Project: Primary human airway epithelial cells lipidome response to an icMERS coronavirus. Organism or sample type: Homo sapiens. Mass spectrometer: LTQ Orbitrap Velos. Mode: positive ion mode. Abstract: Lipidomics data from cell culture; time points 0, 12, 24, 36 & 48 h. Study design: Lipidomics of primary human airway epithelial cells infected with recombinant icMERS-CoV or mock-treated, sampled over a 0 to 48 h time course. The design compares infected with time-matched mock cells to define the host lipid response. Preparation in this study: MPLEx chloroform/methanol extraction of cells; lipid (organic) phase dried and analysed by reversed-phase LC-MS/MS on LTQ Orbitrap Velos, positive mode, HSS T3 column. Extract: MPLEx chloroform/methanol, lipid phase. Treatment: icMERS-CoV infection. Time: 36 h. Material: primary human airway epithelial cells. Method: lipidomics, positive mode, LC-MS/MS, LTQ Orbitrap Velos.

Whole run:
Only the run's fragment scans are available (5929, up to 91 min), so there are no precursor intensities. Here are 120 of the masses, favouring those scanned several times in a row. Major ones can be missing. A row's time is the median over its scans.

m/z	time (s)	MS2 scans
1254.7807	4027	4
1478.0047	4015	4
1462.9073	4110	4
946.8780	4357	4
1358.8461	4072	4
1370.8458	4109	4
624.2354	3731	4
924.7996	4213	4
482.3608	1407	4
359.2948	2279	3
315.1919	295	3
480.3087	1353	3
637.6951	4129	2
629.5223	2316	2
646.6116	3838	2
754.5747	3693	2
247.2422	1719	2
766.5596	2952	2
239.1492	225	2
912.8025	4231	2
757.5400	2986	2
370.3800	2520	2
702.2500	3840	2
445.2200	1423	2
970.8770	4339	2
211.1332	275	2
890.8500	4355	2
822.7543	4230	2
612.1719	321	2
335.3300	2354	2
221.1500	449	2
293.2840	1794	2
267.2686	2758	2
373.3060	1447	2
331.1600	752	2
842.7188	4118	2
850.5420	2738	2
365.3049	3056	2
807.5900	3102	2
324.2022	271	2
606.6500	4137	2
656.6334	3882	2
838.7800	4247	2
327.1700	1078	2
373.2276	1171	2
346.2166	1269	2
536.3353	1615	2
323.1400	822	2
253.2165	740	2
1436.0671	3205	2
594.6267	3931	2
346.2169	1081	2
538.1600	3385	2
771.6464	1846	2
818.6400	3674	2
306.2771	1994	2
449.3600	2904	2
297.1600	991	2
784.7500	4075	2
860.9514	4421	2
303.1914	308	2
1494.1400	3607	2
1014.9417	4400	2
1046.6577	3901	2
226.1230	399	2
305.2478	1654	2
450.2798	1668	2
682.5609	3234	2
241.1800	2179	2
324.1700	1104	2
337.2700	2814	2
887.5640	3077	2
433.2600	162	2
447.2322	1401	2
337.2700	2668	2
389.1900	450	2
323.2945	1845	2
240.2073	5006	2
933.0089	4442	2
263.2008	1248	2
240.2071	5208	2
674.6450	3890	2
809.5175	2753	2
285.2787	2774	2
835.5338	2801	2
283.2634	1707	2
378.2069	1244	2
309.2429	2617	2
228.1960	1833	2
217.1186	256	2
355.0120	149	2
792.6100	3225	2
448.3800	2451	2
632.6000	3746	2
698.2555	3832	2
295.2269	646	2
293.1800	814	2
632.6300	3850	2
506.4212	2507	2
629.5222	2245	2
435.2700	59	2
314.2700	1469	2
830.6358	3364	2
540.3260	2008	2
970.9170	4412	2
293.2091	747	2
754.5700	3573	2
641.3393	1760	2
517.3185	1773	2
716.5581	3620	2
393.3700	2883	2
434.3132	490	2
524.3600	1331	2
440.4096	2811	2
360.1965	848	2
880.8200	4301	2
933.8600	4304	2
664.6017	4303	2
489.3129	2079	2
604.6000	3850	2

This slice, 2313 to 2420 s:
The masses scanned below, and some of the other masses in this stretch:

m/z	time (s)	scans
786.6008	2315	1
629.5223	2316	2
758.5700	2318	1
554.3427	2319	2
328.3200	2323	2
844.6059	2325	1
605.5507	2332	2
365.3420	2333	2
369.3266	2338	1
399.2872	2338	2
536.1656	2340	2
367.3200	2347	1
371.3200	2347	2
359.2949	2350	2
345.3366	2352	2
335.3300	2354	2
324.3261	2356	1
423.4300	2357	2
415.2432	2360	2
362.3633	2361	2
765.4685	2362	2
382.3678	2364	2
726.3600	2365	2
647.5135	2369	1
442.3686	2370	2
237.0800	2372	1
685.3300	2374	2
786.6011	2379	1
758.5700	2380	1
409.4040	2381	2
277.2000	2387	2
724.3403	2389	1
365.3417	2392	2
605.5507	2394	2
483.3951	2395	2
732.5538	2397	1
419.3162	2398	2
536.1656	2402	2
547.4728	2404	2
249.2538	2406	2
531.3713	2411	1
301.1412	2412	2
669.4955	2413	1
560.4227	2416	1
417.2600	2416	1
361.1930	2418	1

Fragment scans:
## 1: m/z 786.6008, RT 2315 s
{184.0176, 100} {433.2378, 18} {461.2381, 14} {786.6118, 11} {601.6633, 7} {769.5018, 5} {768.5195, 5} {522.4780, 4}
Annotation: Tentative composition C44H85NO8P+.

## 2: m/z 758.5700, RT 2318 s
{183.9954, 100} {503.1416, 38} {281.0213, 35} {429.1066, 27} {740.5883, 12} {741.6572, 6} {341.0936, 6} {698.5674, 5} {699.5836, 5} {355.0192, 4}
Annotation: Likely the lipid PC 34:2 (C42H80NO8P, [M+H]+).

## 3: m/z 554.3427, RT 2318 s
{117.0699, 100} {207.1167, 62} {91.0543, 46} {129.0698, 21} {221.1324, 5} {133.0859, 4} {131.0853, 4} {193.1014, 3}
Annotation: Low-mass fragments fit 129.0698 C10H9+, 117.0699 C9H9+, 91.0543 C7H7+. Possible markers: 91.0543 (benzyl or tropylium). Candidate ion formulas, none certain: C26H53NO9P+ 0.16.

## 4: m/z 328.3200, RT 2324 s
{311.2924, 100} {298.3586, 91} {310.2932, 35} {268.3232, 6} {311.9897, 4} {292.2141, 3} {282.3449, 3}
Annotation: Tentative composition C20H42NO2+. Some main peaks are unassigned, so the spectrum may be mixed.

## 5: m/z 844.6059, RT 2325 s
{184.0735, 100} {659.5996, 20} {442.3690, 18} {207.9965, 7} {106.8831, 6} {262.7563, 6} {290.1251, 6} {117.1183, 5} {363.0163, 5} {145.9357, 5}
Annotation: C46H87NO10P+; most likely C46H86NO10P as [M+H]+. No structure assigned. Estimated probability 0.72.
Peaks: 184.0735: C5H15NO4P+; 290.1251: C12H20NO7+; 442.3690: C29H48NO2+; 659.5996: C43H79O4+

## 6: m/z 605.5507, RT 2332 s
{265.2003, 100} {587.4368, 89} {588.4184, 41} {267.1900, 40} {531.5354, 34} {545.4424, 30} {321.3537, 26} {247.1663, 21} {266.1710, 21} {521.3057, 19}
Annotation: Ion formula C39H73O4+; adduct and structure open. This scan alone may not settle the call.

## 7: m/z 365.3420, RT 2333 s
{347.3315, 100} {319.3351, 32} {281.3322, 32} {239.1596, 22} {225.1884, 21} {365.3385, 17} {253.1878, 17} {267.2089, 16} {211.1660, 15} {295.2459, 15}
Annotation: C24H45O2+; most likely C24H44O2 as [M+H]+. No structure assigned.

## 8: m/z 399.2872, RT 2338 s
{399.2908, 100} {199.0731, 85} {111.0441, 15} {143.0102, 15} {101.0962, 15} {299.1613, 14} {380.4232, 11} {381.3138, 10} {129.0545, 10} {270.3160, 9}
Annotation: Candidate ion formulas, none certain: C24H40NaO3+ 0.20.

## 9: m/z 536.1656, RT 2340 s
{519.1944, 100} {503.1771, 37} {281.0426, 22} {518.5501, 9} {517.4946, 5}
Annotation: Reads as siloxane background ion. This scan alone may not settle the call. Estimated probability 0.93.

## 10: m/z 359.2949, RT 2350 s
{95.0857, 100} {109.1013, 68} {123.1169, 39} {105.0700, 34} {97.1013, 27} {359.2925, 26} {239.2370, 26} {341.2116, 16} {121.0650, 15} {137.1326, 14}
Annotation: Ion formula C24H39O2+; adduct and structure open. Estimated probability 0.99.
Peaks: 95.0857: C7H11+; 97.1013: C7H13+; 105.0700: C8H9+; 109.1013: C8H13+; 121.0650: C8H9O+; 123.1169: C9H15+; 137.1326: C10H17+; 239.2370: C16H31O+; 359.2925: C24H39O2+ precursor
Candidates, with the chance of each: 1-Phenyloctadecane-1,3-dione, CCCCCCCCCCCCCCCC(=O)CC(=O)c1ccccc1 as [M+H]+ (0.07); [(2R)-2-hydroxy-2-phenylethyl] hexadecanoate, CCCCCCCCCCCCCCCC(=O)OCC(O)c1ccccc1 as [M+H-H2O]+ (0.04); (4-ethenylphenyl) hexadecanoate, C=Cc1ccc(OC(=O)CCCCCCCCCCCCCCC)cc1 as [M+H]+ (0.03); [(Z)-2-phenylethenyl] hexadecanoate, CCCCCCCCCCCCCCCC(=O)OC=Cc1ccccc1 as [M+H]+ (in silico) (0.03); other (0.83)

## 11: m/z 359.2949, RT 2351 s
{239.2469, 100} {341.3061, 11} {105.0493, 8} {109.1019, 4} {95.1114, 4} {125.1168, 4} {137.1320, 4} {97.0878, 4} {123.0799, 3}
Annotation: Ion formula C24H39O2+; adduct and structure open. This scan alone may not settle the call. Some main peaks are unassigned, so the spectrum may be mixed.

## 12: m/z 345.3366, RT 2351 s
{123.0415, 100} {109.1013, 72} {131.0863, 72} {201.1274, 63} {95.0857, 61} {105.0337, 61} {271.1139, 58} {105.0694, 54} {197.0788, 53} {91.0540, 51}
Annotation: Tentative composition C21H45O3+. This scan alone may not settle the call.

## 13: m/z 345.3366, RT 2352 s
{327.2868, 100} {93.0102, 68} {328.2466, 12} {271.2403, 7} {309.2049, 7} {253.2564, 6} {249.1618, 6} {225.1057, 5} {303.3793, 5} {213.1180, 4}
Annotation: Tentative composition C21H45O3+. This scan alone may not settle the call. Some main peaks are unassigned, so the spectrum may be mixed.

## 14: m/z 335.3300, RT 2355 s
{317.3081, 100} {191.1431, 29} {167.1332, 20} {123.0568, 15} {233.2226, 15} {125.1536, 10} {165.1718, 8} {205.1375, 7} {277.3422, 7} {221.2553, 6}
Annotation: Ion formula C23H43O+; adduct and structure open. This scan alone may not settle the call. Some main peaks are unassigned, so the spectrum may be mixed.

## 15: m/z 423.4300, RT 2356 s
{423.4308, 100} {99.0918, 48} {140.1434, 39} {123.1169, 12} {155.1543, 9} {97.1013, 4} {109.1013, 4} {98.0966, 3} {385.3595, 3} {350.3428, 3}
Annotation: Tentatively N-(2,2,6,6-tetramethylpiperidin-4-yl)octadecanamide, CCCCCCCCCCCCCCCCCC(=O)NC1CC(C)(C)NC(C)(C)C1 or a related isomer (C27H54N2O, [M+H]+). Estimated probability 0.65.
Peaks: 97.1013: C7H13+; 98.0966: C6H12N+; 99.0918: C5H11N2+; 109.1013: C8H13+; 123.1169: C9H15+; 140.1434: C9H18N+; 155.1543: C9H19N2+; 350.3428: C23H44NO+; 423.4308: C27H55N2O+ precursor

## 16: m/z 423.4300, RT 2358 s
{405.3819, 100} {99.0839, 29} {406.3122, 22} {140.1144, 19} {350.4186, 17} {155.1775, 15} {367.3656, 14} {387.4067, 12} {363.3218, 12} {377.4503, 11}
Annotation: Tentative composition C27H55N2O+. This scan alone may not settle the call. Some main peaks are unassigned, so the spectrum may be mixed.

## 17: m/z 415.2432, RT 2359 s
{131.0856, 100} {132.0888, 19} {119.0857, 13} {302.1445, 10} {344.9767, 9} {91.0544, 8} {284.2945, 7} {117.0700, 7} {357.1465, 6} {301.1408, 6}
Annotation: Low-mass fragments fit 131.0856 C10H11+, 119.0857 C9H11+, 117.0700 C9H9+, 91.0544 C7H7+. Candidate ion formulas, none certain: C20H35N2O7+ 0.15.

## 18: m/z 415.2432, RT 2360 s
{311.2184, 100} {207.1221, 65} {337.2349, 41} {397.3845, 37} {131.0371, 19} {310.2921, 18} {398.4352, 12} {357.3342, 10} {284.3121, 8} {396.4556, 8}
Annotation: Candidate ion formulas, none certain: C20H35N2O7+ 0.12.

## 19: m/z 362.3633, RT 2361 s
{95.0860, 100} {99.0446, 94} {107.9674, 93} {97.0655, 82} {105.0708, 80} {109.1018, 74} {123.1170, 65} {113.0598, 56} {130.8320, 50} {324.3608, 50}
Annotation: Tentative composition C21H48NO3+. This ion alone may not settle the call.

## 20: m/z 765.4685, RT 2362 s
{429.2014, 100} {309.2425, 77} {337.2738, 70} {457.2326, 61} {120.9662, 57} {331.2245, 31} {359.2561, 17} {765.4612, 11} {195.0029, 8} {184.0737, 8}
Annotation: Tentative composition C40H71NaO10P+.
Peaks: 195.0029: C3H9NaO6P+; 309.2425: C19H33O3+; 331.2245: C19H32NaO3+; 337.2738: C21H37O3+; 359.2561: C21H36NaO3+; 429.2014: C19H35NaO7P+; 765.4612: C40H71NaO10P+ precursor

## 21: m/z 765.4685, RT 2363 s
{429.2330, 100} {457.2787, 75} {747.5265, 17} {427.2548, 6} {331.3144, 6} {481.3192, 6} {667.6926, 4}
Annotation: Ion formula C40H71NaO10P+; adduct and structure open. This scan alone may not settle the call. Some main peaks are unassigned, so the spectrum may be mixed.

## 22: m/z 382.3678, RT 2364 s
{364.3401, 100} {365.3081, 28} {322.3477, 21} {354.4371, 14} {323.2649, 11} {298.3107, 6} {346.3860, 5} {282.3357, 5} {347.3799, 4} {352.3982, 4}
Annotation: Tentative composition C24H48NO2+. Some main peaks are unassigned, so the spectrum may be mixed.

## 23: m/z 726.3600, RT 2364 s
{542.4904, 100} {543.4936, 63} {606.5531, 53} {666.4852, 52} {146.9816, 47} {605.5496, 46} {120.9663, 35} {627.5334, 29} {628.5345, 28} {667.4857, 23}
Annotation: No annotation.

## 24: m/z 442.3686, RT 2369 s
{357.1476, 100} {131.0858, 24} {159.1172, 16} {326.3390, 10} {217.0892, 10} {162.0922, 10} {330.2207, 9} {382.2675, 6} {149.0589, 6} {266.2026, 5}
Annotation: Low-mass fragments fit 159.1172 C12H15+, 131.0858 C10H11+.

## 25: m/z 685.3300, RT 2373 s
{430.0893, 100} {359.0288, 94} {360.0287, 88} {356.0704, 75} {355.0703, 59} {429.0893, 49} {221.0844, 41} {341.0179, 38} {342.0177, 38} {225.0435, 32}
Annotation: Reads as siloxane background ion. Estimated probability 0.95.

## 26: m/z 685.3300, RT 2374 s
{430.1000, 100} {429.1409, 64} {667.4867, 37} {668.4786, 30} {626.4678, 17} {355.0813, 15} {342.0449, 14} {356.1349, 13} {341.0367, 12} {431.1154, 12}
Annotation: Reads as siloxane background ion. This scan alone may not settle the call. Estimated probability 0.93.

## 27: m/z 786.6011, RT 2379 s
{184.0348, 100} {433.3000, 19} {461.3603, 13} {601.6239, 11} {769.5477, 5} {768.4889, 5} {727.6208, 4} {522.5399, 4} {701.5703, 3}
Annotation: Tentative composition C44H85NO8P+.

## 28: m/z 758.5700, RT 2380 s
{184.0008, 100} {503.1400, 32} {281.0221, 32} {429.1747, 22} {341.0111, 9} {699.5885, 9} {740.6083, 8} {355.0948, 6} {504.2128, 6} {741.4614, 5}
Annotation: Likely the lipid PC 34:2 (C42H80NO8P, [M+H]+). Estimated probability 0.89.
Peaks: 184.0008: C3H7NO6P+

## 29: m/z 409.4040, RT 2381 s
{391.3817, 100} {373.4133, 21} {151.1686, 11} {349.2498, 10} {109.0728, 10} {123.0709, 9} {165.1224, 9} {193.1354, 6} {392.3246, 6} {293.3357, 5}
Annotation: Ion formula C27H53O2+; adduct and structure open. This scan alone may not settle the call. Some main peaks are unassigned, so the spectrum may be mixed.

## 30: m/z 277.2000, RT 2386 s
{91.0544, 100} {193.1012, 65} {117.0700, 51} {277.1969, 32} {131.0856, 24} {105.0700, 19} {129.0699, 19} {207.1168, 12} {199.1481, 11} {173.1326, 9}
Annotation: Low-mass fragments fit 173.1326 C13H17+, 131.0856 C10H11+, 117.0700 C9H9+, 105.0700 C8H9+, 91.0544 C7H7+. Possible markers: 91.0544 (benzyl or tropylium).

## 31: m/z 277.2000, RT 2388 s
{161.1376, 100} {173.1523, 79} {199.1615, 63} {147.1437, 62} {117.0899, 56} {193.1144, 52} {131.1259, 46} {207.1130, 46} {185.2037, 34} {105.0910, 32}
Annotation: Low-mass fragments fit 105.0910 C5H13O2+.

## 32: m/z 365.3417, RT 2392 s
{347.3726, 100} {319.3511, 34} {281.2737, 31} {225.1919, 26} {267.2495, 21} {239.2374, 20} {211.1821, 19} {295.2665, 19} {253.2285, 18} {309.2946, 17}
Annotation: Ion formula C24H45O2+; adduct and structure open. This scan alone may not settle the call. Some main peaks are unassigned, so the spectrum may be mixed.

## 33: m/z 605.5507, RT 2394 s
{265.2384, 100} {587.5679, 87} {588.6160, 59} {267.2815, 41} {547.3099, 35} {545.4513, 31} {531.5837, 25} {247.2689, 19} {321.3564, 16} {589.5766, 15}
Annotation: Ion formula C39H73O4+; adduct and structure open. This scan alone may not settle the call.

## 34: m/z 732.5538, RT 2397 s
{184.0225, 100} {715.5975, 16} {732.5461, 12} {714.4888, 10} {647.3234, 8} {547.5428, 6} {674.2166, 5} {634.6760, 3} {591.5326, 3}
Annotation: Tentative composition C40H79NO8P+.

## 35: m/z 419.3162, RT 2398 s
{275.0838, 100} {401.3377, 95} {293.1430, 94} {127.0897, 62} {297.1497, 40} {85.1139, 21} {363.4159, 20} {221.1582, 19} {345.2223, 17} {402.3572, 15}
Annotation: Ion formula C26H43O4+; adduct and structure open. This scan alone may not settle the call. Some main peaks are unassigned, so the spectrum may be mixed.

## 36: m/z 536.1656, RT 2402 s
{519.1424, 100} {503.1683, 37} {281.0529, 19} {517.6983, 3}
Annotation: Reads as siloxane background ion. This scan alone may not settle the call. Estimated probability 0.93.

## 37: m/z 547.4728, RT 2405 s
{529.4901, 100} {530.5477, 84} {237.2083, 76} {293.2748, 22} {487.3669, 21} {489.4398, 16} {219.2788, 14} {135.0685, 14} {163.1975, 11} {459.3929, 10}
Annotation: Ion formula C35H63O4+; adduct and structure open. This scan alone may not settle the call. Some main peaks are unassigned, so the spectrum may be mixed.

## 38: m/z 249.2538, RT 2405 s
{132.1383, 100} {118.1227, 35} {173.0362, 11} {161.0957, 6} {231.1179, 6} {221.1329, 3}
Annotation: Low-mass fragments fit 132.1383 C7H18NO+, 118.1227 C6H16NO+.

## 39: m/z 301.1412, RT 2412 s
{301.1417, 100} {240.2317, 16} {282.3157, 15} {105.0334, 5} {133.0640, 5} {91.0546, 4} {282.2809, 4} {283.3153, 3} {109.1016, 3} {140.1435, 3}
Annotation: Low-mass fragments fit 140.1435 C9H18N+, 109.1016 C8H13+, 91.0546 C7H7+. Possible markers: 91.0546 (benzyl or tropylium).

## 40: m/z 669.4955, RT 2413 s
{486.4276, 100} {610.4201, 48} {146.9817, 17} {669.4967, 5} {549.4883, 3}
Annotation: A weak lead: SM 30:1;O2, C35H71N2O6P, [M+Na]+. Estimated probability 0.54.
Peaks: 146.9817: C2H5NaO4P+; 486.4276: C30H57NNaO2+; 610.4201: C32H62NNaO6P+; 669.4967: C35H71N2NaO6P+ precursor

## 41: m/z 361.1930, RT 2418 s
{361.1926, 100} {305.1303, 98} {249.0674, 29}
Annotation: C21H30O3P+; most likely C21H29O3P as [M+H]+. No structure assigned. Estimated probability 0.70.
Peaks: 249.0674: C13H14O3P+; 305.1303: C17H22O3P+; 361.1926: C21H30O3P+ precursor
Candidates for C21H29O3P [M+H]+, with the chance of each: CC(C)(C)c1ccc(OP(C)(=O)Oc2ccc(C(C)(C)C)cc2)cc1 (0.20); CC(C)(C)c1ccccc1OP(C)(=O)Oc1ccccc1C(C)(C)C (in silico) (0.04); other (0.76)

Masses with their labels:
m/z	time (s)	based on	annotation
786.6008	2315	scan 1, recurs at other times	tentatively C44H85NO8P+ (perhaps background, or a peak's tail)
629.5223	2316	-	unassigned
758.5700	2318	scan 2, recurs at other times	likely PC 34:2, C42H80NO8P [M+H]+ (perhaps background, or a peak's tail)
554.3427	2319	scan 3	unassigned
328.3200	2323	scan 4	tentatively C20H42NO2+ (the spectrum may be mixed)
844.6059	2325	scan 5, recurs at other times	probably C46H86NO10P [M+H]+ (perhaps background, or a peak's tail)
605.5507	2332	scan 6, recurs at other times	probably C39H73O4+ (perhaps background, or a peak's tail)
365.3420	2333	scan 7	probably C24H44O2 [M+H]+
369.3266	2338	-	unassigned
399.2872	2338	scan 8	unassigned
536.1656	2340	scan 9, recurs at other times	probably a siloxane background ion (perhaps background, or a peak's tail)
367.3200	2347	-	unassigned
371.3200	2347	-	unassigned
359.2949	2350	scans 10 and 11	C24H39O2+
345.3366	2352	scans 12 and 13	tentatively C21H45O3+
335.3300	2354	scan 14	probably C23H43O+ (the spectrum may be mixed)
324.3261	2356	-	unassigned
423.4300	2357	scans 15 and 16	tentatively N-(2,2,6,6-tetramethylpiperidin-4-yl)octadecanamide or an isomer, C27H54N2O [M+H]+, usually a lab contaminant
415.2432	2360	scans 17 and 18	unassigned
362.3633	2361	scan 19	tentatively C21H48NO3+
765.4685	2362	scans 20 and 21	tentatively C40H71NaO10P+
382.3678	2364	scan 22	tentatively C24H48NO2+ (the spectrum may be mixed)
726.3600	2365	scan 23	unassigned
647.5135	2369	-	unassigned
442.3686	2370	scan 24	unassigned
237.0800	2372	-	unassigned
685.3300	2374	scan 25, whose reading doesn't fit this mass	unassigned
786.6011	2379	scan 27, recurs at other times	tentatively C44H85NO8P+ (perhaps background, or a peak's tail)
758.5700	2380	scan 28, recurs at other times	likely PC 34:2, C42H80NO8P [M+H]+ (perhaps background, or a peak's tail)
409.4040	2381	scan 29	probably C27H53O2+ (the spectrum may be mixed)
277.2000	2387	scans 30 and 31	unassigned
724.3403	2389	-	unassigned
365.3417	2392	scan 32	probably C24H45O2+ (the spectrum may be mixed)
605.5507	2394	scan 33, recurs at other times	probably C39H73O4+ (perhaps background, or a peak's tail)
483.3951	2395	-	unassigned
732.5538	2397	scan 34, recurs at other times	tentatively C40H79NO8P+ (perhaps background, or a peak's tail)
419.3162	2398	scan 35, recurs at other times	probably C26H43O4+ (the spectrum may be mixed) (perhaps background, or a peak's tail)
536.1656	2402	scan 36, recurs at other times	probably a siloxane background ion (perhaps background, or a peak's tail)
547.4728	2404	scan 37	probably C35H63O4+ (the spectrum may be mixed)
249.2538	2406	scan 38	unassigned
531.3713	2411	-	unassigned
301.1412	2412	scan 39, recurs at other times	unassigned (perhaps background, or a peak's tail)
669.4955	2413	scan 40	tentatively SM 30:1;O2, C35H71N2O6P [M+Na]+
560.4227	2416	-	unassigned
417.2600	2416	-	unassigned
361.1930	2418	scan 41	probably C21H29O3P [M+H]+